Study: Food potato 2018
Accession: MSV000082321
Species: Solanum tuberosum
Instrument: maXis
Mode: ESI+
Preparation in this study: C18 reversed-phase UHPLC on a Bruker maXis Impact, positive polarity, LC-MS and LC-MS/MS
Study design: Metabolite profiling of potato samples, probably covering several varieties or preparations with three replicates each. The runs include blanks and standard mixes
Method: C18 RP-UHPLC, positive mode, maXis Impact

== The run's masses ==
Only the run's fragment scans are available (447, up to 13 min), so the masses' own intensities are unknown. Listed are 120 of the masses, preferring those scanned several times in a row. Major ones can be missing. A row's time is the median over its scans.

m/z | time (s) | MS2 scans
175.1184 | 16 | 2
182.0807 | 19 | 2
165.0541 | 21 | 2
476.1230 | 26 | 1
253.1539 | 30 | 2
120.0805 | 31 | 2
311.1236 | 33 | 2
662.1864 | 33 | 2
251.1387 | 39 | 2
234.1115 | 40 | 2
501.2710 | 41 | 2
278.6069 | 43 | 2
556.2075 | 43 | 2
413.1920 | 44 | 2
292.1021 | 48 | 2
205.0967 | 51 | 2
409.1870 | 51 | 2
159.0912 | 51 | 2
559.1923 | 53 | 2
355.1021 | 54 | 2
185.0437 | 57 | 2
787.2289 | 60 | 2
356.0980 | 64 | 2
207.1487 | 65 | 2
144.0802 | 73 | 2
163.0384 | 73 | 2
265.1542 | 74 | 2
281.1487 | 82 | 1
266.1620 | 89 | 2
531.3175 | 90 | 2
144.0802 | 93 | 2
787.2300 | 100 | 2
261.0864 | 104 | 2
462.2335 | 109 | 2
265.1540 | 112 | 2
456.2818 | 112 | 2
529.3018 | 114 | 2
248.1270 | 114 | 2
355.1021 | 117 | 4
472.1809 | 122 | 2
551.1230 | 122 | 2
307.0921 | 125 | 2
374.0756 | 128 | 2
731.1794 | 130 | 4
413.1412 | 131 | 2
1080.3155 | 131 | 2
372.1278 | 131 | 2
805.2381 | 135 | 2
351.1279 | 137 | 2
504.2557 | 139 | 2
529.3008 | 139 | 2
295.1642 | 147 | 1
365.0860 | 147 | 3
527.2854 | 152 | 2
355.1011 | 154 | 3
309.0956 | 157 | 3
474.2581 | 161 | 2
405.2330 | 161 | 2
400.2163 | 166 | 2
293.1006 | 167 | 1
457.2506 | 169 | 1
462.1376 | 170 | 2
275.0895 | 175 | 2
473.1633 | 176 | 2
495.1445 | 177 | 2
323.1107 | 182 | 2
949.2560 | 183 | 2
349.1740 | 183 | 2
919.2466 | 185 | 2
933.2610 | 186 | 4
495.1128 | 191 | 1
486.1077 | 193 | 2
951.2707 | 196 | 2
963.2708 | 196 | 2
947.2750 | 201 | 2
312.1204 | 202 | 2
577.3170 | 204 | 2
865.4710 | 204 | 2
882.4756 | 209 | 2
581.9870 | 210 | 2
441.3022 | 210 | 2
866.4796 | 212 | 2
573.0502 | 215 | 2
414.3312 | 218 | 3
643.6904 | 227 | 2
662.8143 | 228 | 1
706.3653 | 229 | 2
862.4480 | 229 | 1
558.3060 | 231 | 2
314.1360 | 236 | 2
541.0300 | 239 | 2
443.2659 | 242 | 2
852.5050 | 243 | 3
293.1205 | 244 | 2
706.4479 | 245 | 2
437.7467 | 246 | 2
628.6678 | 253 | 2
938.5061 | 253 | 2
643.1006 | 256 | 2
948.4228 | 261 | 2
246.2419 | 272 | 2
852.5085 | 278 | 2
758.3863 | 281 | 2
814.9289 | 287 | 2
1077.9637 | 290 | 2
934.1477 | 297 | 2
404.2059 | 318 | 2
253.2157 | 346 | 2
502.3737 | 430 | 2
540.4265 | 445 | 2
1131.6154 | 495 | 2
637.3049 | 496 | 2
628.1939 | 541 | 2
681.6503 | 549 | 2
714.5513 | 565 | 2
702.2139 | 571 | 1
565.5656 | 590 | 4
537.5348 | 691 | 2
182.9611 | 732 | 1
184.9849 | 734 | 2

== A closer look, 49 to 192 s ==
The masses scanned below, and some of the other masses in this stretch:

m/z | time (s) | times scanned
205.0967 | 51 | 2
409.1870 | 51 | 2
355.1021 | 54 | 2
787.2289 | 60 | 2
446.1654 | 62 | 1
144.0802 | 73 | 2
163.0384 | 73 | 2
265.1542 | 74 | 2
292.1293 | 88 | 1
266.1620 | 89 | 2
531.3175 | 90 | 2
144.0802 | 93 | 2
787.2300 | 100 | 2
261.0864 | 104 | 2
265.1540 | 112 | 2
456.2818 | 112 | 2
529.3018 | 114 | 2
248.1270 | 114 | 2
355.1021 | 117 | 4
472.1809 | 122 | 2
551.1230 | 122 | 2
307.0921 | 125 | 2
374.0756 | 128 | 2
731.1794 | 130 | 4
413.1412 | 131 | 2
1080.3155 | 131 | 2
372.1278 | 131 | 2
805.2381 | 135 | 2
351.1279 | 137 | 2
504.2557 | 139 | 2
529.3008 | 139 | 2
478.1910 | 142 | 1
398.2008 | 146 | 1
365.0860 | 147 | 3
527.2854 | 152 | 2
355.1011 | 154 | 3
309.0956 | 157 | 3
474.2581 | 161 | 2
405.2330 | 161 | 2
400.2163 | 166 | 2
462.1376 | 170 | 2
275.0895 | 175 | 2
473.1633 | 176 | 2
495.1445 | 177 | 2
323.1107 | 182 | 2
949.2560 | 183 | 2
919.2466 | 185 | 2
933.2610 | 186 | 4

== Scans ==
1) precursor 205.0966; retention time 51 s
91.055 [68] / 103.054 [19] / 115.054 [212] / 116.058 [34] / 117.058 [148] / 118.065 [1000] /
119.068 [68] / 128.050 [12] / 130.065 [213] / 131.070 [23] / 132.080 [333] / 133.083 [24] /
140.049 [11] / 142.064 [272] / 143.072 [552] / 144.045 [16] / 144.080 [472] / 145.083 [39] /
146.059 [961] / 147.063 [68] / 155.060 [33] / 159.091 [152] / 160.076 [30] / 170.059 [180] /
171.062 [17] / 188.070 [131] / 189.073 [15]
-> Level 2: Tryptophan | C11H12N2O2 | [M+H]+ | NC(Cc1c[nH]c2ccccc12)C(=O)O. Class: Indoles and derivatives.
Annotated peaks: m/z 188.070 C11H10NO2+ (NH3 lost) | m/z 170.059 C11H8NO+ (H2O + NH3 lost) | m/z 159.091 C10H11N2+ tryptophan immonium | m/z 146.059 C9H8NO+ (C2H5NO lost) | m/z 144.080 C10H10N+ (CH3NO2 lost) | m/z 142.064 C10H8N+ (CH5NO2 lost) | m/z 132.080 C9H10N+ (C2H3NO2 lost) | m/z 130.065 C9H8N+ indolylmethyl (quinolinium) | m/z 118.065 C8H8N+ (C3H5NO2 lost) | m/z 115.054 C9H7+ (C2H6N2O2 lost) | m/z 91.055 C7H7+ (C4H6N2O2 lost)

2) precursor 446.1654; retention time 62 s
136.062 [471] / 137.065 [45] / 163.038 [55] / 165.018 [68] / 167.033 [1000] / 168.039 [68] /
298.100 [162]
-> No annotation.

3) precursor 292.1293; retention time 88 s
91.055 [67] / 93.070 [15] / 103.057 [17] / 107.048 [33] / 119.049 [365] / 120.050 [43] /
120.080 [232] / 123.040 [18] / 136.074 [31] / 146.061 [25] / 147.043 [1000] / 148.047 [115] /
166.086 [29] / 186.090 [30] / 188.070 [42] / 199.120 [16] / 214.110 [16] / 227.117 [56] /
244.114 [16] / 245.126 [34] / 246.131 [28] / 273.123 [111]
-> The ion is C14H18N3O4+. Confidence 0.90. Class: Carboxylic acids and derivatives. This scan alone may not settle the call.
Annotated peaks: m/z 188.070 C11H10NO2+ (C3H8N2O2 lost) | m/z 147.043 C9H7O2+ (C5H11N3O2 lost) | m/z 120.080 C8H10N+ (C6H8N2O4 lost) | m/z 119.049 C8H7O+ (C6H11N3O3 lost) | m/z 91.055 C7H7+

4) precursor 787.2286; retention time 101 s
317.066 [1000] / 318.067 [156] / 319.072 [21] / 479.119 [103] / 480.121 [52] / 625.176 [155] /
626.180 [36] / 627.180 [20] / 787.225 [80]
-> The ion is C34H43O21+. Confidence 1.00. Class: Flavonoids.
Annotated peaks: m/z 787.225 C34H43O21+ precursor | m/z 625.176 C28H33O16+ (C6H10O5 lost) | m/z 317.066 C16H13O7+
Candidates, with the chance of each: COc1cc(-c2oc3cc(OC4OC(COC5OC(C)C(O)C(O)C5O)C(O)C(O)C4O)cc(O)c3c(=O)c2OC2OC(CO)C(O)C(O)C2O)ccc1O as [M+H]+, p=12% | COc1cc(-c2oc3cc(OC4OC(CO)C(O)C(O)C4O)cc(O)c3c(=O)c2OC2OC(COC3OC(C)C(O)C(O)C3O)C(O)C(O)C2O)ccc1O as [M+H]+, p=8% | COc1ccc(-c2oc3cc(OC4OC(CO)C(O)C(O)C4O)cc(O)c3c(=O)c2OC2OC(COC3OC(C)C(O)C(O)C3O)C(O)C(O)C2O)cc1O as [M+H]+, p=7% | COc1cc(-c2[o+]c3cc(O)cc(OC4OC(CO)C(O)C(O)C4O)c3cc2OC2OC(COC3OC(C)C(O)C(O)C3O)C(O)C(O)C2O)cc(O)c1O as [M]+, p=7% | something else, p=66%

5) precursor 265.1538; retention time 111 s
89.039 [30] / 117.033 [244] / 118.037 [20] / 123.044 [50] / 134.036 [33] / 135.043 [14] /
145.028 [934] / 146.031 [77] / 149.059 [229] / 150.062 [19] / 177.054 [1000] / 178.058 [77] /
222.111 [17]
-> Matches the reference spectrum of Feruloylputrescine. Formula C14H20N2O3, ion [M+H]+, structure C(=Cc1ccc(O)c(OC)c1)C(=O)NCCCCN. (Cinnamic acids and derivatives).
Annotated peaks: m/z 177.054 C10H9O3+ feruloyl acylium | m/z 149.059 C9H9O2+ (C5H12N2O lost) | m/z 145.028 C9H5O2+ | m/z 135.043 C8H7O2+ (C6H14N2O lost) | m/z 117.033 C8H5O+ (C6H16N2O2 lost) | m/z 89.039 C7H5+ (C7H16N2O3 lost)

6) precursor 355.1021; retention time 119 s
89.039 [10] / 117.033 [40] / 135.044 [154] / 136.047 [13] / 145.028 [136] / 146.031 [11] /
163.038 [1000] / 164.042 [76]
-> [M+H]+, C16H18O9, c1(O)cc(C=CC(=O)OC2CC(O)(C(=O)O)CC(O)C2O)ccc1O, Chlorogenic Acid [level 2] The spectrum does not separate it from Cryptochlorogenic acid (O=C(C=Cc1ccc(O)c(O)c1)OC1C(O)CC(O)(C(=O)O)CC1O). Compound class: Organooxygen compounds.
Annotated peaks: m/z 163.038 C9H7O3+ (C7H12O6 lost) | m/z 145.028 C9H5O2+ | m/z 135.044 C8H7O2+ | m/z 117.033 C8H5O+

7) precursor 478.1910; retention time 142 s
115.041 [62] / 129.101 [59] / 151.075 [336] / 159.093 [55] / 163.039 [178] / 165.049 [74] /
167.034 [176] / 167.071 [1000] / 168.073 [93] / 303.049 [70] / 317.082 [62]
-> Best ion formula, uncertain: C20H32NO12+. Confidence 0.50.
Annotated peaks: m/z 167.071 C9H11O3+ | m/z 167.034 C8H7O4+ | m/z 163.039 C9H7O3+ | m/z 151.075 C9H11O2+
Candidates for C20H28O12 [M+NH4]+, with the chance of each: Apiopaeonoside, COc1ccc(C(C)=O)c(OC2OC(COC3OCC(O)(CO)C3O)C(O)C(O)C2O)c1, p=14% | Paeonolide, COc1ccc(C(C)=O)c(OC2OC(COC3OCC(O)C(O)C3O)C(O)C(O)C2O)c1, p=3% | something else, p=83%

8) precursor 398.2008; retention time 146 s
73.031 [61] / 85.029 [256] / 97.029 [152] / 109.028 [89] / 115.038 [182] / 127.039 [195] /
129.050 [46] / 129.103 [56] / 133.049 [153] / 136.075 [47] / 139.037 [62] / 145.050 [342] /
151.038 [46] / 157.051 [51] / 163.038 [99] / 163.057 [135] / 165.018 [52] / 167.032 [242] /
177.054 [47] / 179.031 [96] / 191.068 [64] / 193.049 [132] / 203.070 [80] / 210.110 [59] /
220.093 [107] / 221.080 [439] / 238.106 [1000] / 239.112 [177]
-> Best ion formula, uncertain: C16H32NO10+. Confidence 0.54.
Annotated peaks: m/z 203.070 C12H11O3+ | m/z 193.049 C10H9O4+ | m/z 177.054 C10H9O3+ | m/z 167.032 C8H7O4+ | m/z 165.018 C8H5O4+ | m/z 163.038 C9H7O3+ | m/z 151.038 C8H7O3+ | m/z 145.050 C6H9O4+ | m/z 133.049 C5H9O4+ | m/z 127.039 C6H7O3+ | m/z 115.038 C5H7O3+ | m/z 109.028 C6H5O2+ | m/z 97.029 C5H5O2+ | m/z 85.029 C4H5O2+
Candidates for C16H28O10 [M+NH4]+, with the chance of each: Pentose-Hexose + C5H9, CC(C)=CCOC1OC(COC2OCC(O)C(O)C2O)C(O)C(O)C1O, p=8% | C=C(C)CCOC1OC(COC2OCC(O)C(O)C2O)C(O)C(O)C1O, p=5% | CCC=CCOC1OC(COC2OCC(O)C(O)C2O)C(O)C(O)C1O, p=4% | Prenyl apiosyl-(1->6)-glucoside, CC(C)=CCOC1OC(COC2OCC(O)(CO)C2O)C(O)C(O)C1O, p=3% | C=C(C)CCOC1OC(COC2OC(CO)C(O)C2O)C(O)C(O)C1O, p=3% | something else, p=77%

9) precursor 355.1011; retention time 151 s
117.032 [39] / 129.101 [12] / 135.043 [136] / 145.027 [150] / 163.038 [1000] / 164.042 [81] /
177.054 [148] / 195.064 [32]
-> [M+H]+ of Chlorogenic Acid (C16H18O9); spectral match. O=C(C=Cc1ccc(O)c(O)c1)OC1CC(O)(C(=O)O)CC(O)C1O The isomer Cryptochlorogenic acid (O=C(C=Cc1ccc(O)c(O)c1)OC1C(O)CC(O)(C(=O)O)CC1O) fits about as well. (Organic oxygen compounds > Organooxygen compounds).
Annotated peaks: m/z 163.038 C9H7O3+ (C7H12O6 lost) | m/z 145.027 C9H5O2+ | m/z 135.043 C8H7O2+ | m/z 117.032 C8H5O+

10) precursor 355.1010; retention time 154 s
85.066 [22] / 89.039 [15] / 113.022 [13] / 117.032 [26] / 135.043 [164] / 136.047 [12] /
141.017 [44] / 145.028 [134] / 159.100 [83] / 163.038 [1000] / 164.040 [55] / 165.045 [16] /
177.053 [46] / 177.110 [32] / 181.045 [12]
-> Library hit: Chlorogenic Acid; C16H18O9; [M+H]+; O=C(C=Cc1ccc(O)c(O)c1)OC1CC(O)(C(=O)O)CC(O)C1O. The spectrum does not separate it from Cryptochlorogenic acid (O=C(C=Cc1ccc(O)c(O)c1)OC1C(O)CC(O)(C(=O)O)CC1O). (Organic oxygen compounds > Organooxygen compounds).
Annotated peaks: m/z 163.038 C9H7O3+ (C7H12O6 lost) | m/z 145.028 C9H5O2+ | m/z 135.043 C8H7O2+ | m/z 117.032 C8H5O+ | m/z 89.039 C7H5+

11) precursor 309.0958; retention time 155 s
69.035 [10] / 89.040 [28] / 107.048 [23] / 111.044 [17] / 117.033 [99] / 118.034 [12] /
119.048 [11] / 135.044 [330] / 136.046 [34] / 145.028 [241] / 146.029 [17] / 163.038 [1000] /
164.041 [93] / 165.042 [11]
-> The ion is C15H17O7+. Confidence 1.00. Class: Cinnamic acids and derivatives.
Annotated peaks: m/z 163.038 C9H7O3+ (C6H10O4 lost) | m/z 145.028 C9H5O2+ (C6H12O5 lost) | m/z 135.044 C8H7O2+ (C7H10O5 lost) | m/z 117.033 C8H5O+ (C7H12O6 lost)

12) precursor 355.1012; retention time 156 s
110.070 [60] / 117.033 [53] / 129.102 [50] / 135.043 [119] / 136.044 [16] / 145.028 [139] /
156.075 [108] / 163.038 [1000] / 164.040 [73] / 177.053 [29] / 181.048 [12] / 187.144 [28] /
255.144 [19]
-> [M+H]+ of Chlorogenic Acid (C16H18O9); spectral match. O=C(C=Cc1ccc(O)c(O)c1)OC1CC(O)(C(=O)O)CC(O)C1O Could also be Cryptochlorogenic acid (O=C(C=Cc1ccc(O)c(O)c1)OC1C(O)CC(O)(C(=O)O)CC1O). Class: Organic oxygen compounds / Organooxygen compounds.
Annotated peaks: m/z 163.038 C9H7O3+ (C7H12O6 lost) | m/z 145.028 C9H5O2+ | m/z 135.043 C8H7O2+ | m/z 117.033 C8H5O+

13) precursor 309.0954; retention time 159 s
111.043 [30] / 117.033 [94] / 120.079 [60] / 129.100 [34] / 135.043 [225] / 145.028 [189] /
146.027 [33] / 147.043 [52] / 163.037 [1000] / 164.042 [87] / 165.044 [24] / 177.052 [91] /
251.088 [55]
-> The ion is C15H17O7+. Confidence 1.00. Class: Cinnamic acids and derivatives.
Annotated peaks: m/z 163.037 C9H7O3+ (C6H10O4 lost) | m/z 147.043 C9H7O2+ (C6H10O5 lost) | m/z 145.028 C9H5O2+ (C6H12O5 lost) | m/z 135.043 C8H7O2+ (C7H10O5 lost) | m/z 117.033 C8H5O+ (C7H12O6 lost)

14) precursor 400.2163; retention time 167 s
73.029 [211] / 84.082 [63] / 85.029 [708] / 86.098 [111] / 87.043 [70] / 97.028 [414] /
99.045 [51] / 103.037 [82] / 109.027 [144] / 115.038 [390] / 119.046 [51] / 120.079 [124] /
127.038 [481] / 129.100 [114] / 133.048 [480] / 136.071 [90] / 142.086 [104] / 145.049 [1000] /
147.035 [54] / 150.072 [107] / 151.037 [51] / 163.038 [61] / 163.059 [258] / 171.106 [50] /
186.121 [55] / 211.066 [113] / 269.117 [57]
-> C16H34NO10+; most likely C16H30O10 as [M+NH4]+. No structure assigned. Confidence 0.98.
Annotated peaks: m/z 163.059 C6H11O5+ | m/z 163.038 C9H7O3+ | m/z 151.037 C8H7O3+ | m/z 145.049 C6H9O4+ | m/z 133.048 C5H9O4+ | m/z 127.038 C6H7O3+ | m/z 115.038 C5H7O3+ | m/z 109.027 C6H5O2+ | m/z 99.045 C5H7O2+ | m/z 97.028 C5H5O2+ | m/z 87.043 C4H7O2+ | m/z 85.029 C4H5O2+ | m/z 73.029 C3H5O2+
Candidates for C16H30O10 [M+NH4]+, with the chance of each: CCCCCOC1OC(COC2OCC(O)C(O)C2O)C(O)C(O)C1O (in silico), p=8% | CC(C)CCOC1OC(COC2OCC(O)C(O)C2O)C(O)C(O)C1O, p=4% | something else, p=88%

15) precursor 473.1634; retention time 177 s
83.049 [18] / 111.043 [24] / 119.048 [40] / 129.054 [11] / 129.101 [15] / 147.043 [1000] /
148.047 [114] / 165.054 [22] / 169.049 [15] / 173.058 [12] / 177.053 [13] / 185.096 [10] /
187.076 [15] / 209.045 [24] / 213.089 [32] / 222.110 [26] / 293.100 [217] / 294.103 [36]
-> C21H29O12+; most likely C21H28O12 as [M+H]+. No structure assigned. Confidence 0.94.
Annotated peaks: m/z 293.100 C15H17O6+ (C6H12O6 lost) | m/z 147.043 C9H7O2+ | m/z 119.048 C8H7O+
Candidates for C21H28O12 [M+H]+, with the chance of each: CC1OC(OCC2OC(O)C(O)C(O)C2O)C(O)C(O)C1OC(=O)C=Cc1ccc(O)cc1 (in silico), p=10% | CC1OC(OCC2OC(O)C(O)C(O)C2O)C(OC(=O)C=Cc2ccc(O)cc2)C(O)C1O (in silico), p=5% | something else, p=85%

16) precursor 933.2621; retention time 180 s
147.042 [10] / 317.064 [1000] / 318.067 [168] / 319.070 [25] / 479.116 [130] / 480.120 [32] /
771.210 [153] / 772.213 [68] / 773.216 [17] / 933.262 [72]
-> [M]+, C43H49O23, C1(OCC2OC(Oc3cc4c(OC5OC(CO)C(O)C(O)C5O)cc(O)cc4[o+]c3-c3cc(O)c(O)c(OC)c3)C(O)C(O)C2O)OC(C)C(OC(=O)C=Cc2ccc(O)cc2)C(O)C1O, Petunidin-3-coumaroyl rutinoside-5-glucoside [level 2] Stereochemistry is not determined. Compound class: Phenylpropanoids and polyketides > Flavonoids.
Annotated peaks: m/z 933.262 C43H49O23+ precursor | m/z 771.210 C37H39O18+ (C6H10O5 lost) | m/z 479.116 C22H23O12+ | m/z 317.064 C16H13O7+

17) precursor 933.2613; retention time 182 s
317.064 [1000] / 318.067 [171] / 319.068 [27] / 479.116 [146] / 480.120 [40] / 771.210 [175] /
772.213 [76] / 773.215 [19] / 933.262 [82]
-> Level 2: Petunidin-3-coumaroyl rutinoside-5-glucoside | C43H49O23 | [M]+ | COc1cc(-c2[o+]c3cc(O)cc(OC4OC(CO)C(O)C(O)C4O)c3cc2OC2OC(COC3OC(C)C(OC(=O)C=Cc4ccc(O)cc4)C(O)C3O)C(O)C(O)C2O)cc(O)c1O No standard was run, so an isomer is possible. Belongs to Phenylpropanoids and polyketides > Flavonoids.
Annotated peaks: m/z 933.262 C43H49O23+ precursor | m/z 771.210 C37H39O18+ (C6H10O5 lost) | m/z 479.116 C22H23O12+ | m/z 317.064 C16H13O7+

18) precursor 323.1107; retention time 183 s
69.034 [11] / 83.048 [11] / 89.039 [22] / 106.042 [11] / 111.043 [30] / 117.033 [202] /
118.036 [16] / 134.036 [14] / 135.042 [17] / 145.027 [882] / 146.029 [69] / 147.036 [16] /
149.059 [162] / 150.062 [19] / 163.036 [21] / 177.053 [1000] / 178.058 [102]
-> [M+H-H2O]+ of C16H20O8; a weak lead is COc1cc(C=CC(=O)OC2C(C)OC(O)C(O)C2O)ccc1O or something close to it. Confidence 0.52. Class: Cinnamic acids and derivatives.
Annotated peaks: m/z 177.053 C10H9O3+ (C6H10O4 lost) | m/z 149.059 C9H9O2+ (C7H10O5 lost) | m/z 145.027 C9H5O2+ (C7H14O5 lost) | m/z 117.033 C8H5O+
Candidates for C16H20O8 [M+H-H2O]+, with the chance of each: COc1cc(C=CC(=O)OC2C(C)OC(O)C(O)C2O)ccc1O, p=40% | COc1cc(C=CC(=O)OC2C(O)C(C)OC(O)C2O)ccc1O, p=6% | COc1cc(C=CC(=O)OC2C(O)OC(C)C(O)C2O)ccc1O, p=6% | something else, p=48%

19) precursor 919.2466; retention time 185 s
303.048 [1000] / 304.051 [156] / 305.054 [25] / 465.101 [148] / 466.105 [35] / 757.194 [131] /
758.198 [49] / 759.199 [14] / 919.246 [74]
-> [M]+ of C42H47O23; a weak lead is Delphinidin-3-coumaroyl rutinoside-5-glucoside, CC1OC(OCC2OC(Oc3cc4c(OC5OC(CO)C(O)C(O)C5O)cc(O)cc4[o+]c3-c3cc(O)c(O)c(O)c3)C(O)C(O)C2O)C(O)C(O)C1OC(=O)C=Cc1ccc(O)cc1 or something close to it. Confidence 0.54. Class: Flavonoids.
Annotated peaks: m/z 919.246 C42H47O23+ precursor | m/z 757.194 C36H37O18+ (C6H10O5 lost) | m/z 465.101 C21H21O12+ | m/z 303.048 C15H11O7+

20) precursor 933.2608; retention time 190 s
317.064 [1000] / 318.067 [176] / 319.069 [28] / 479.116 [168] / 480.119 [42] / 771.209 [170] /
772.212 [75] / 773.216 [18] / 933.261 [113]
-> Petunidin-3-coumaroyl rutinoside-5-glucoside, C43H49O23, [M]+, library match (level 2). SMILES O(CC1OC(Oc2cc3c(OC4OC(CO)C(O)C(O)C4O)cc(O)cc3[o+]c2-c2cc(O)c(O)c(OC)c2)C(O)C(O)C1O)C1OC(C)C(OC(=O)C=Cc2ccc(O)cc2)C(O)C1O Regioisomers cannot be ruled out by MS2. Belongs to Phenylpropanoids and polyketides / Flavonoids.
Annotated peaks: m/z 933.261 C43H49O23+ precursor | m/z 771.209 C37H39O18+ (C6H10O5 lost) | m/z 479.116 C22H23O12+ | m/z 317.064 C16H13O7+

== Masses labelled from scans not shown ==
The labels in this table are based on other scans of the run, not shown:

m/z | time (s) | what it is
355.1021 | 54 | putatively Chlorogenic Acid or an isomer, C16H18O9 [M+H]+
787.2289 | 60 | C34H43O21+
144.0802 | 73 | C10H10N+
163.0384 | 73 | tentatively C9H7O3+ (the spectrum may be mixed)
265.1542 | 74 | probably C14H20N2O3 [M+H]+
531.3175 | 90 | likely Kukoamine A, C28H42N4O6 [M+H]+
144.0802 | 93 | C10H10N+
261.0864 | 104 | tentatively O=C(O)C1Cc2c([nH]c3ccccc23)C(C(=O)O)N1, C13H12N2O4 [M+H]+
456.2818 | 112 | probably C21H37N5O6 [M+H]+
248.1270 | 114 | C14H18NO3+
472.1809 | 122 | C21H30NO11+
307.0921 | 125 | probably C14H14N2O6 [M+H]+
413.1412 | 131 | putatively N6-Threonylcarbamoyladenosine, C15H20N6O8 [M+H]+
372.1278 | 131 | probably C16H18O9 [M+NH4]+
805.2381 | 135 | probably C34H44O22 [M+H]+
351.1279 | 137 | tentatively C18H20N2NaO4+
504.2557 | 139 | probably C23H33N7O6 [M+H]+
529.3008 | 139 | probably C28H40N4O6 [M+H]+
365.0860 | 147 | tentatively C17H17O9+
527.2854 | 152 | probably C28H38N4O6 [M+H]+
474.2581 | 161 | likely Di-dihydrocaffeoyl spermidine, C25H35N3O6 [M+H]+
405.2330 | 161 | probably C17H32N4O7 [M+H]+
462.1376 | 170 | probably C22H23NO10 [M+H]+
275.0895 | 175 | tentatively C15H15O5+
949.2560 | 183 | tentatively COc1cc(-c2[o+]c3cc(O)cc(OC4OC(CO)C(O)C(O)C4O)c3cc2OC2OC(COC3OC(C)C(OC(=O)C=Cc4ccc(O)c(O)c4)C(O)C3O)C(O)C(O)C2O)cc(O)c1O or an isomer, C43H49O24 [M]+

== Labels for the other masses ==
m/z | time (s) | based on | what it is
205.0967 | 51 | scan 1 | putatively Tryptophan, C11H12N2O2 [M+H]+
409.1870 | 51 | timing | probably [2M+H]+ of the molecule that gives 205.0967 (putatively Tryptophan)
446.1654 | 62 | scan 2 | unknown
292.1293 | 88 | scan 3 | probably C14H18N3O4+
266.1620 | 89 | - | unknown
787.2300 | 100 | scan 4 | C34H43O21+
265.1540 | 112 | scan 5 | putatively Feruloylputrescine, C14H20N2O3 [M+H]+
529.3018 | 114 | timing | probably [2M+H]+ of the molecule that gives 265.1540 (putatively Feruloylputrescine)
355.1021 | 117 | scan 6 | putatively Chlorogenic Acid or an isomer, C16H18O9 [M+H]+
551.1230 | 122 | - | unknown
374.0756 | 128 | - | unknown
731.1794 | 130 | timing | probably [2M+Na]+ of the molecule that gives 372.1278 (C16H18O9)
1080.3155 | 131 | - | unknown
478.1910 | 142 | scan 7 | tentatively C20H32NO12+
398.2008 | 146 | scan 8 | tentatively C16H32NO10+
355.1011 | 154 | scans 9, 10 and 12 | putatively Chlorogenic Acid or an isomer, C16H18O9 [M+H]+
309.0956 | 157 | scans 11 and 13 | C15H17O7+
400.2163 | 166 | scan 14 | probably C16H30O10 [M+NH4]+
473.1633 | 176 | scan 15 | probably C21H28O12 [M+H]+
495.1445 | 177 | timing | probably [M+Na]+ of the molecule that gives 473.1633 (C21H28O12)
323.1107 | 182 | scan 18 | tentatively COc1cc(C=CC(=O)OC2C(C)OC(O)C(O)C2O)ccc1O or an isomer, C16H20O8 [M+H-H2O]+
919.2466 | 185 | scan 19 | tentatively Delphinidin-3-coumaroyl rutinoside-5-glucoside or an isomer, C42H47O23 [M]+
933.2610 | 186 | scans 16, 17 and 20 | putatively Petunidin-3-coumaroyl rutinoside-5-glucoside or an isomer, C43H49O23 [M]+

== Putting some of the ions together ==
- At 51 s, 2 masses probably come from one molecule, putatively Tryptophan (C11H12N2O2): 205.0967 [M+H]+ and 409.1870 [2M+H]+.
- At 112 s, 2 masses probably come from one molecule, putatively Feruloylputrescine (C14H20N2O3): 265.1540 [M+H]+ and 529.3018 [2M+H]+.
- At 131 s, 2 masses probably come from one molecule, C16H18O9: 372.1278 [M+NH4]+ and 731.1794 [2M+Na]+.
- At 176 s, 2 masses probably come from one molecule, C21H28O12: 473.1633 [M+H]+ and 495.1445 [M+Na]+.